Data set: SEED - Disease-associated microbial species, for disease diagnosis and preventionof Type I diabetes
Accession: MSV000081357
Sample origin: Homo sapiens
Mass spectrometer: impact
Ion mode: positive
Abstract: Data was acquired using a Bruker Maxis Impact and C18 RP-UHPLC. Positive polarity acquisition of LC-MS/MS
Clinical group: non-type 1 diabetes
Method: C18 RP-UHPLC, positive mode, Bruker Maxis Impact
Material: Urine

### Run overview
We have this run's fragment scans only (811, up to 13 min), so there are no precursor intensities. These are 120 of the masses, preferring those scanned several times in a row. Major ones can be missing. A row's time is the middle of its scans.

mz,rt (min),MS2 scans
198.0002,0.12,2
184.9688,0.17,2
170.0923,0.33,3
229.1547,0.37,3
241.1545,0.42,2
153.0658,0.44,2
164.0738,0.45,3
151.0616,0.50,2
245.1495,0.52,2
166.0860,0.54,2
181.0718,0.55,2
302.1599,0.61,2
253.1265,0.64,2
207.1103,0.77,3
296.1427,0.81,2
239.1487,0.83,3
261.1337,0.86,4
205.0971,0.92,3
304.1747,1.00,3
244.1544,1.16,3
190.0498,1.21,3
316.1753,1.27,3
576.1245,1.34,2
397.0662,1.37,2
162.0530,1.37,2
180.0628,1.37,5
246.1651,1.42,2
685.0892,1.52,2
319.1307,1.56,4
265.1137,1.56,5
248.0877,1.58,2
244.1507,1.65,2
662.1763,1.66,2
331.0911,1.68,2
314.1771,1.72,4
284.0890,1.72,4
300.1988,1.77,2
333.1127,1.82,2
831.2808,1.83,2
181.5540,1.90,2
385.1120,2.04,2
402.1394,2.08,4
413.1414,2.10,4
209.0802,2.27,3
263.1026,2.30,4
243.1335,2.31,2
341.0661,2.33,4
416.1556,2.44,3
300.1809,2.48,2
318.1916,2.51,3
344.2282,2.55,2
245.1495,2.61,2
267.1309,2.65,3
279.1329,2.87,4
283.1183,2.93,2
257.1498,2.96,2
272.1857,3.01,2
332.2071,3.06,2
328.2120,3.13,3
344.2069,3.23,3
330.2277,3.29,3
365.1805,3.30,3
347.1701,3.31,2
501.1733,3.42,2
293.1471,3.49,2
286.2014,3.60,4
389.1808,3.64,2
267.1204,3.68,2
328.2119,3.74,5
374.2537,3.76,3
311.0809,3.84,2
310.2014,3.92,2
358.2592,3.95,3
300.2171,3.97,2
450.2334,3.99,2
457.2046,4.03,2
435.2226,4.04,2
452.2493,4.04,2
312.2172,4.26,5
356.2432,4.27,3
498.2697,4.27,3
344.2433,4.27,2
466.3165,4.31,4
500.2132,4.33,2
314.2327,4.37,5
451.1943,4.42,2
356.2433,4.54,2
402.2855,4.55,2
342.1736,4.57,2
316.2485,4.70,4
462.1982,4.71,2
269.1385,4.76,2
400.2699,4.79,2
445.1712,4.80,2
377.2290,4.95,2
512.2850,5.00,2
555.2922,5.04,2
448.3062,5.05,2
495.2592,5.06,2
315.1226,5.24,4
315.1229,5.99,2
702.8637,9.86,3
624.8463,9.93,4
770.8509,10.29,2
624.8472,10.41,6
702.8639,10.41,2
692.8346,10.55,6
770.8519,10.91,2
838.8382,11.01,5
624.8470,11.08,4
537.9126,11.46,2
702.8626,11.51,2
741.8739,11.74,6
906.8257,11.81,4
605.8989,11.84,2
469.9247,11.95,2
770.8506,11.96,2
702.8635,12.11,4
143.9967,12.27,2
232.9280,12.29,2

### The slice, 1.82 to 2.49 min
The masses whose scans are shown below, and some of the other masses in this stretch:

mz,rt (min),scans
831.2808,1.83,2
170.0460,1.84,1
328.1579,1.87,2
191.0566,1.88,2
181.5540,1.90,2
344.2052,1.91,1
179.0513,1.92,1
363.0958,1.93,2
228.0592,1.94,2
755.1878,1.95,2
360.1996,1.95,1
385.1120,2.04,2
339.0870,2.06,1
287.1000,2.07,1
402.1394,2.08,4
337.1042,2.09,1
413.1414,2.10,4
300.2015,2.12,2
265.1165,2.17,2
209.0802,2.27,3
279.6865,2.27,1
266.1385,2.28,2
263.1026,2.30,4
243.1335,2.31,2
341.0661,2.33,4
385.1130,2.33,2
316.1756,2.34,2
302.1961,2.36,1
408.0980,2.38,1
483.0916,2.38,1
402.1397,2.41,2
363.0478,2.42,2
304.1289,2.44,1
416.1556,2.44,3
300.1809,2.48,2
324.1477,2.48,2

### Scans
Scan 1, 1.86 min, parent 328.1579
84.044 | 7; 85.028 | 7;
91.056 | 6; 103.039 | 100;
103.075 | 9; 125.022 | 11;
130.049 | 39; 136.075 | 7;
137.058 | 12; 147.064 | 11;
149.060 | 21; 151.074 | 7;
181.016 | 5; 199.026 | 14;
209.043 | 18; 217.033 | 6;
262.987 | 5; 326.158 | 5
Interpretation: By mass alone: 103.039 C4H7O3+, 85.028 C4H5O2+. Formula: undetermined. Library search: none.

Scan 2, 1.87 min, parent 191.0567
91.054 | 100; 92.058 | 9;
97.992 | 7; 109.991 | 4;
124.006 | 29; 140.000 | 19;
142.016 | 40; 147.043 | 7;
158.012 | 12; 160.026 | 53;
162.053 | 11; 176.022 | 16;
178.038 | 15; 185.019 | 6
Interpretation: Candidate ion formulas, none certain: C8H7N4O2+ 0.39. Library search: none.

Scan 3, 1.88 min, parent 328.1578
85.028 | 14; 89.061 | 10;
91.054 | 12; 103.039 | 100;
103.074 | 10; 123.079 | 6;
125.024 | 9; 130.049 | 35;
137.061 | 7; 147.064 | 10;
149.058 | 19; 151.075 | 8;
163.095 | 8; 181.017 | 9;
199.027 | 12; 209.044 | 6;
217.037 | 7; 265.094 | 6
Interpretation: By mass alone: 125.024 C6H5O3+, 103.039 C4H7O3+, 91.054 C7H7+, 85.028 C4H5O2+. Formula: undetermined. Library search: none.

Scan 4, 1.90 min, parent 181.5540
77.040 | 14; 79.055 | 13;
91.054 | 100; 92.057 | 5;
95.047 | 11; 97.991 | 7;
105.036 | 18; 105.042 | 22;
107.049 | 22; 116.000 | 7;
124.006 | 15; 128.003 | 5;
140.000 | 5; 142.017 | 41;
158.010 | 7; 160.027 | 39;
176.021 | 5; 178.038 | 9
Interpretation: Formula: undetermined. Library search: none.

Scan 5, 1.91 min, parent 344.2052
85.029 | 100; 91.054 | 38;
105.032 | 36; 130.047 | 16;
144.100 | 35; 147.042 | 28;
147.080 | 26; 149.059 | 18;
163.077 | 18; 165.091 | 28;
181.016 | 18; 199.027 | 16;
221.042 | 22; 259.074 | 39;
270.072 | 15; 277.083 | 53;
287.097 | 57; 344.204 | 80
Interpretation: By mass alone: 91.054 C7H7+, 85.029 C4H5O2+. Formula: undetermined. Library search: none.

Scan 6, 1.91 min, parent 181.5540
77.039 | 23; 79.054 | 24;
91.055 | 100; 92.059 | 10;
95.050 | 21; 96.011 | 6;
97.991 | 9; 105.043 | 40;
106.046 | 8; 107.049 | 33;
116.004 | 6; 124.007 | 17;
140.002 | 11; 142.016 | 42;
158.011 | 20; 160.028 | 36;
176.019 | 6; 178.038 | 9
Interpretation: Formula: undetermined. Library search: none.

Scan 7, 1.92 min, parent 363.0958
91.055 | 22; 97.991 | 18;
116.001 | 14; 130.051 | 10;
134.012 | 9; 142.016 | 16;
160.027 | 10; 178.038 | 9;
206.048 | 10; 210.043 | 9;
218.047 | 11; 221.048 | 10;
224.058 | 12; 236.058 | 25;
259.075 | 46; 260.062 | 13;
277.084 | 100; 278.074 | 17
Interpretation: By mass alone: 130.051 C5H8NO3+, 91.055 C7H7+. Formula: undetermined. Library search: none.

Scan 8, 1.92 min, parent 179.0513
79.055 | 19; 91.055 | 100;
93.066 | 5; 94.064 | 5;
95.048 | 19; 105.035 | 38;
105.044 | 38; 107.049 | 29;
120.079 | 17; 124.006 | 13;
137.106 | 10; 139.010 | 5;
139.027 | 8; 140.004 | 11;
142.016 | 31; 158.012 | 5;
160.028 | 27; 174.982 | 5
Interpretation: By mass alone: 107.049 C7H7O+, 91.055 C7H7+. Formula: undetermined. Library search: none.

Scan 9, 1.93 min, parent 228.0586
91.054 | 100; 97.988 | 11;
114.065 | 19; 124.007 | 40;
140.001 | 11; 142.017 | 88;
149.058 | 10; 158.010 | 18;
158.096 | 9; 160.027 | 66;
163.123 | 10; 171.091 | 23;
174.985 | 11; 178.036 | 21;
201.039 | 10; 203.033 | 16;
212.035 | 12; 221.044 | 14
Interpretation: Formula: undetermined. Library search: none.

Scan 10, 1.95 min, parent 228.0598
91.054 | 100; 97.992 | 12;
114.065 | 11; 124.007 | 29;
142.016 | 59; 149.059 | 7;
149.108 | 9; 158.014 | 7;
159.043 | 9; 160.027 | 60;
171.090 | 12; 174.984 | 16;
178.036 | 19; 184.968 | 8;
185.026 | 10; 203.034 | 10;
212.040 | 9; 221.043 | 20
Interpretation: Formula: undetermined. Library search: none.

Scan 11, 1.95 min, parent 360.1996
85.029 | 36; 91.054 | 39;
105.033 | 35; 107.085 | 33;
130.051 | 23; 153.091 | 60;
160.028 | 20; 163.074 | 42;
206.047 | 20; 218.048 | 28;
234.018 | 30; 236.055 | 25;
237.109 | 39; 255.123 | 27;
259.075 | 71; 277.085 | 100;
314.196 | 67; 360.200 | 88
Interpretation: Probably not a sample metabolite as such: calcium adduct ion, CaC17H36O3S+. Confidence 0.55.

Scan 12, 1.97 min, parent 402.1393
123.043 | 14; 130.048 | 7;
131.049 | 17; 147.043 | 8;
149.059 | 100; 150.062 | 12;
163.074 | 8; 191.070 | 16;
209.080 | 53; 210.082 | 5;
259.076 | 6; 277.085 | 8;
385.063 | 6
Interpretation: Best ion formula, uncertain: C17H24NO10+. This ion alone may not settle the call. Confidence 0.86.
Fragment ions:
209.080 C11H13O4+
191.070 C11H11O3+
149.059 C9H9O2+
147.043 C9H7O2+
131.049 C9H7O+
123.043 C7H7O2+

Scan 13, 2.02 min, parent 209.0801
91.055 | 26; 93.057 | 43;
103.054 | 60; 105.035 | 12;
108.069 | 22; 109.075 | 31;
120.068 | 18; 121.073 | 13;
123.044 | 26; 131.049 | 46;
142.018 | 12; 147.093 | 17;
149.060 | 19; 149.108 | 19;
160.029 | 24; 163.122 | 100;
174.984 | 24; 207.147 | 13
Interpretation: Best ion formula, uncertain: C11H13O4+. The call may need more than this one scan. Some main peaks are unassigned, so the spectrum may be mixed.

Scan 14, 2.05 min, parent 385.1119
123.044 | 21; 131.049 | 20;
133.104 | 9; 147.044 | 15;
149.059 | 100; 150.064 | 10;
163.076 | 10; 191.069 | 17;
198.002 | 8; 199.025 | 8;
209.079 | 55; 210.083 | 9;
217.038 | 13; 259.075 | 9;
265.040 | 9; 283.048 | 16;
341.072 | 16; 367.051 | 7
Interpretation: Mass differences fit C6H8O6 to 209.079. By mass alone: 123.044 C7H7O2+. Formula: undetermined. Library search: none.

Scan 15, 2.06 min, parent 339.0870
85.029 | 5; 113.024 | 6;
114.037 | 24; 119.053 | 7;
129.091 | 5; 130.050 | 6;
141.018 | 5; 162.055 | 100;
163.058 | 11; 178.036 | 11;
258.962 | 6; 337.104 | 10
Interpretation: By mass alone: 141.018 C6H5O4+, 130.050 C5H8NO3+, 129.091 C7H13O2+, 113.024 C5H5O3+. Formula: undetermined. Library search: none.

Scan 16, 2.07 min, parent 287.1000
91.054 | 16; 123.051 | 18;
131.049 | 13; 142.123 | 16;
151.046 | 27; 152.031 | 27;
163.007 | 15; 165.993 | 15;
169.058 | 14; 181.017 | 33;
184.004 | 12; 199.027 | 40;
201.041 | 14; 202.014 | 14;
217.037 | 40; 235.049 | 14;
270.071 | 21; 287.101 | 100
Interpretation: Ion formula C13H16N2NaO4+; adduct and structure open. A better scan would help confirm this.

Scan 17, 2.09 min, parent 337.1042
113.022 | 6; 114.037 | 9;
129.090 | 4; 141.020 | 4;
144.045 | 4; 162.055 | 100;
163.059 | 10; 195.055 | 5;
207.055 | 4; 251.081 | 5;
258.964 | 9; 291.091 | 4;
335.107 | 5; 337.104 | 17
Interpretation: Best ion formula, uncertain: C18H18NaO5+. This ion alone may not settle the call. Some main peaks are unassigned, so the spectrum may be mixed.

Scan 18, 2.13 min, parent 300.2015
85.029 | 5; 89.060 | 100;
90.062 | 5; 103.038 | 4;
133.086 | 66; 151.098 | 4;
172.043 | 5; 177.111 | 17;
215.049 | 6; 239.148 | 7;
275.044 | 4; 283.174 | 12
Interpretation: Likely Hexaethylene glycol, OCCOCCOCCOCCOCCOCCO (C12H26O7, [M+NH4]+). Confidence 0.90. Likely class: Organooxygen compounds.
Fragment ions:
239.148 C10H23O6+ (*OCCOCCOCCOCCOCCO)
133.086 C6H13O3+ (*CCOCCOCCO)
103.038 C4H7O3+
89.060 C4H9O2+ (*CCOCCO)
Candidates for C12H26O7 [M+NH4]+, with the chance of each:
Hexaethylene glycol, OCCOCCOCCOCCOCCOCCO 90%
something else 10%

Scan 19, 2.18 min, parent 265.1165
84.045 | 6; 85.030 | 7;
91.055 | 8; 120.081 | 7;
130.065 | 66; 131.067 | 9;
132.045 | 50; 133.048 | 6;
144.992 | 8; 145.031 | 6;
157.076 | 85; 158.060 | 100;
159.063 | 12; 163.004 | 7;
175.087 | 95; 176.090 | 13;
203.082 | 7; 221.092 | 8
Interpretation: By mass alone: 157.076 C10H9N2+, 120.081 C8H10N+, 91.055 C7H7+. Formula: undetermined. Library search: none.

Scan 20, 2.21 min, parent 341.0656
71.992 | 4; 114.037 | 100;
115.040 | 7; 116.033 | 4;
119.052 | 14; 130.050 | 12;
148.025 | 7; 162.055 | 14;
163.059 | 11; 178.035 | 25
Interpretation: Tentatively Thujan-3-ol, CC(=O)NC(CSC(S)=NCCCC[S+](C)[O-])C(=O)O (C11H20N2O4S3, [M+H]+). Confidence 0.62. Likely class: Carboxylic acids and derivatives.
Fragment ions:
178.035 C6H12NOS2+
163.059 C10H11S+
162.055 C9H8NO2+
148.025 C5H10NS2+
130.050 C5H8NO3+
119.052 C5H11OS+
114.037 C5H8NS+
Candidates for C11H20N2O4S3 [M+H]+, with the chance of each:
Thujan-3-ol, CC(=O)NC(CSC(S)=NCCCC[S+](C)[O-])C(=O)O 62%
something else 38%

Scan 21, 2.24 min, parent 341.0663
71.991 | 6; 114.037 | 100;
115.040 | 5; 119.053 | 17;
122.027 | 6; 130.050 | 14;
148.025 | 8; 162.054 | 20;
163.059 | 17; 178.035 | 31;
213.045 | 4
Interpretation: Tentatively Thujan-3-ol, CC(=O)NC(CSC(S)=NCCCC[S+](C)[O-])C(=O)O (C11H20N2O4S3, [M+H]+). Confidence 0.62. Likely class: Carboxylic acids and derivatives.
Fragment ions:
213.045 C7H17OS3+
178.035 C6H12NOS2+
162.054 C9H8NO2+
148.025 C5H10NS2+
130.050 C5H8NO3+
122.027 C3H8NO2S+
119.053 C5H11OS+
114.037 C5H8NS+
71.991 C2H2NS+
Candidates for C11H20N2O4S3 [M+H]+, with the chance of each:
Thujan-3-ol, CC(=O)NC(CSC(S)=NCCCC[S+](C)[O-])C(=O)O 62%
something else 38%

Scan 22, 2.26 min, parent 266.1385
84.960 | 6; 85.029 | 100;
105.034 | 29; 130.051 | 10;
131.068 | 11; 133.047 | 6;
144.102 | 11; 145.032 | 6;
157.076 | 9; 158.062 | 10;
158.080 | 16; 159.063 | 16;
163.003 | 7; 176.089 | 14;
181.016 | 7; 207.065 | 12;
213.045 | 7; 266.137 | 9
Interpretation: Best ion formula, uncertain: C14H20NO4+. A better scan would help confirm this. Confidence 0.87.
Fragment ions:
266.137 C14H20NO4+ precursor
207.065 C11H11O4+
144.102 C7H14NO2+
130.051 C5H8NO3+
105.034 C7H5O+
85.029 C4H5O2+

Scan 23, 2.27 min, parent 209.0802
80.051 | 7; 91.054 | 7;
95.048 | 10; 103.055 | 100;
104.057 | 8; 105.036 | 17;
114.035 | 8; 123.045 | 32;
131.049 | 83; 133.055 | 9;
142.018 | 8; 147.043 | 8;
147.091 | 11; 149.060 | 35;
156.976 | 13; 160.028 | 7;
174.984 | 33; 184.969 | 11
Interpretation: Best ion formula, uncertain: C11H13O4+. A better scan would help confirm this. Confidence 0.86.
Fragment ions:
149.060 C9H9O2+
131.049 C9H7O+
103.055 C8H7+
91.054 C7H7+

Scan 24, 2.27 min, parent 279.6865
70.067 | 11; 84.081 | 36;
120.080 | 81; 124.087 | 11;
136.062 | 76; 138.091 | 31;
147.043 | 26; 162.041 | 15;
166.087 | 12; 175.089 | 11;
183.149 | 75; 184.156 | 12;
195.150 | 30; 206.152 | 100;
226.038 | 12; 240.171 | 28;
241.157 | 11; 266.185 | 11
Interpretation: Formula: undetermined. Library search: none.

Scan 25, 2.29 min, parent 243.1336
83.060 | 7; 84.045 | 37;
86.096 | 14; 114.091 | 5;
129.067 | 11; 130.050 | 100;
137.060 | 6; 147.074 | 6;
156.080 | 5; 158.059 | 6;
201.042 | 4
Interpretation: Ion C11H19N2O4+, likely [M+H]+ of C11H18N2O4; structure open. Confidence 0.73. Likely class: Carboxylic acids and derivatives. A better scan would help confirm this.
Fragment ions:
158.059 C10H8NO+
137.060 C8H9O2+
130.050 C5H8NO3+
114.091 C6H12NO+
86.096 C5H12N+
83.060 C4H7N2+

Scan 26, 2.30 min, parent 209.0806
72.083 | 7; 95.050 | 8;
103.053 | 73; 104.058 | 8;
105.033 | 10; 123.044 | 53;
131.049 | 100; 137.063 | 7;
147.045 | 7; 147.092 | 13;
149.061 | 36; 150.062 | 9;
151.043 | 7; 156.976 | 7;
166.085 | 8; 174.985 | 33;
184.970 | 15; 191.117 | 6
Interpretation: Ion formula C11H13O4+; adduct and structure open. A better scan would help confirm this. Confidence 0.97.
Fragment ions:
131.049 C9H7O+
123.044 C7H7O2+
105.033 C7H5O+
103.053 C8H7+
95.050 C6H7O+

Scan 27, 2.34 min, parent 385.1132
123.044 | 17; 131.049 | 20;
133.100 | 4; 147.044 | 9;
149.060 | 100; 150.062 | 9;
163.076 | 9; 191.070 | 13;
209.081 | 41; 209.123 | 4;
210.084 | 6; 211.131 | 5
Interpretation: Ion formula C17H21O10+; adduct and structure open. Confidence 0.99.
Fragment ions:
209.081 C11H13O4+
191.070 C11H11O3+
163.076 C10H11O2+
149.060 C9H9O2+
147.044 C9H7O2+
131.049 C9H7O+
123.044 C7H7O2+

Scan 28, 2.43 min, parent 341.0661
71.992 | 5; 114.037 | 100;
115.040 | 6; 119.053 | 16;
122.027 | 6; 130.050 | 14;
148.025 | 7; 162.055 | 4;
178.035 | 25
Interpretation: Tentatively Thujan-3-ol, CC(=O)NC(CSC(S)=NCCCC[S+](C)[O-])C(=O)O (C11H20N2O4S3, [M+H]+). Confidence 0.64. Likely class: Carboxylic acids and derivatives.
Fragment ions:
178.035 C6H12NOS2+
162.055 C9H8NO2+
148.025 C5H10NS2+
130.050 C5H8NO3+
122.027 C3H8NO2S+
119.053 C5H11OS+
114.037 C5H8NS+
Candidates for C11H20N2O4S3 [M+H]+, with the chance of each:
Thujan-3-ol, CC(=O)NC(CSC(S)=NCCCC[S+](C)[O-])C(=O)O 64%
something else 36%

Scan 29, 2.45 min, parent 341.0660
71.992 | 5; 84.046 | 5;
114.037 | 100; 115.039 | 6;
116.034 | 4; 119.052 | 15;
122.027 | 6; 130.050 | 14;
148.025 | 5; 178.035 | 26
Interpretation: Tentatively Thujan-3-ol, CC(=O)NC(CSC(S)=NCCCC[S+](C)[O-])C(=O)O (C11H20N2O4S3, [M+H]+). Confidence 0.64. Likely class: Carboxylic acids and derivatives.
Fragment ions:
178.035 C6H12NOS2+
148.025 C5H10NS2+
130.050 C5H8NO3+
122.027 C3H8NO2S+
119.052 C5H11OS+
116.034 C4H6NO3+
114.037 C5H8NS+
Candidates for C11H20N2O4S3 [M+H]+, with the chance of each:
Thujan-3-ol, CC(=O)NC(CSC(S)=NCCCC[S+](C)[O-])C(=O)O 64%
something else 36%

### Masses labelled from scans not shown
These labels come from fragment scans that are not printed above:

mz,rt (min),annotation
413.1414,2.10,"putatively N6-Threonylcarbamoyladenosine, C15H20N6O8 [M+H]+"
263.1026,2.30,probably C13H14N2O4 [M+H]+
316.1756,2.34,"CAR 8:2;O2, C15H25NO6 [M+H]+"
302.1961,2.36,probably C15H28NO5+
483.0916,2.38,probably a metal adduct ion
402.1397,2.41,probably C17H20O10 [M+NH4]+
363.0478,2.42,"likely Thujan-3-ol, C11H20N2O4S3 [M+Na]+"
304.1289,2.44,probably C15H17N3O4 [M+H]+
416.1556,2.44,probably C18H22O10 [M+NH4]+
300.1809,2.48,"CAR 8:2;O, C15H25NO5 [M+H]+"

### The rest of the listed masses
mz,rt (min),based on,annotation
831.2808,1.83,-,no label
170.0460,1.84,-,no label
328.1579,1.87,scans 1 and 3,no label
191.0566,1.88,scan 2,no label
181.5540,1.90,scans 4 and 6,no label
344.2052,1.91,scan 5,no label
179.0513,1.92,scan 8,no label
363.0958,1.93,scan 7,no label
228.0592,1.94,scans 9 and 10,no label
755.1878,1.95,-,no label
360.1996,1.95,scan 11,probably a calcium adduct ion
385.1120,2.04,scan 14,no label
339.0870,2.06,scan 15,no label
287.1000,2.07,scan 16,probably C13H16N2NaO4+
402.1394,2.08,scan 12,tentatively C17H24NO10+
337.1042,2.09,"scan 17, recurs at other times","tentatively C18H18NaO5+ (the spectrum may be mixed) (perhaps background, or a peak's tail)"
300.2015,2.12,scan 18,"likely Hexaethylene glycol, C12H26O7 [M+NH4]+, usually a lab contaminant"
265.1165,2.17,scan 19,no label
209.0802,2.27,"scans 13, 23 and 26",tentatively C11H13O4+ (the spectrum may be mixed)
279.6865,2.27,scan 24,no label
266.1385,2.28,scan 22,tentatively C14H20NO4+
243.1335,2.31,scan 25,probably C11H18N2O4 [M+H]+
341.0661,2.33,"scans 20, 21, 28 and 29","tentatively Thujan-3-ol, C11H20N2O4S3 [M+H]+"
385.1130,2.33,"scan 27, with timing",probably [M+H]+ of the molecule that gives 402.1397 (C17H20O10)
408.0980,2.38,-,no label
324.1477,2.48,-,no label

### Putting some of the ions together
- At 2.41 min, 2 masses probably come from one molecule, C17H20O10: 402.1397 [M+NH4]+ and 385.1130 [M+H]+.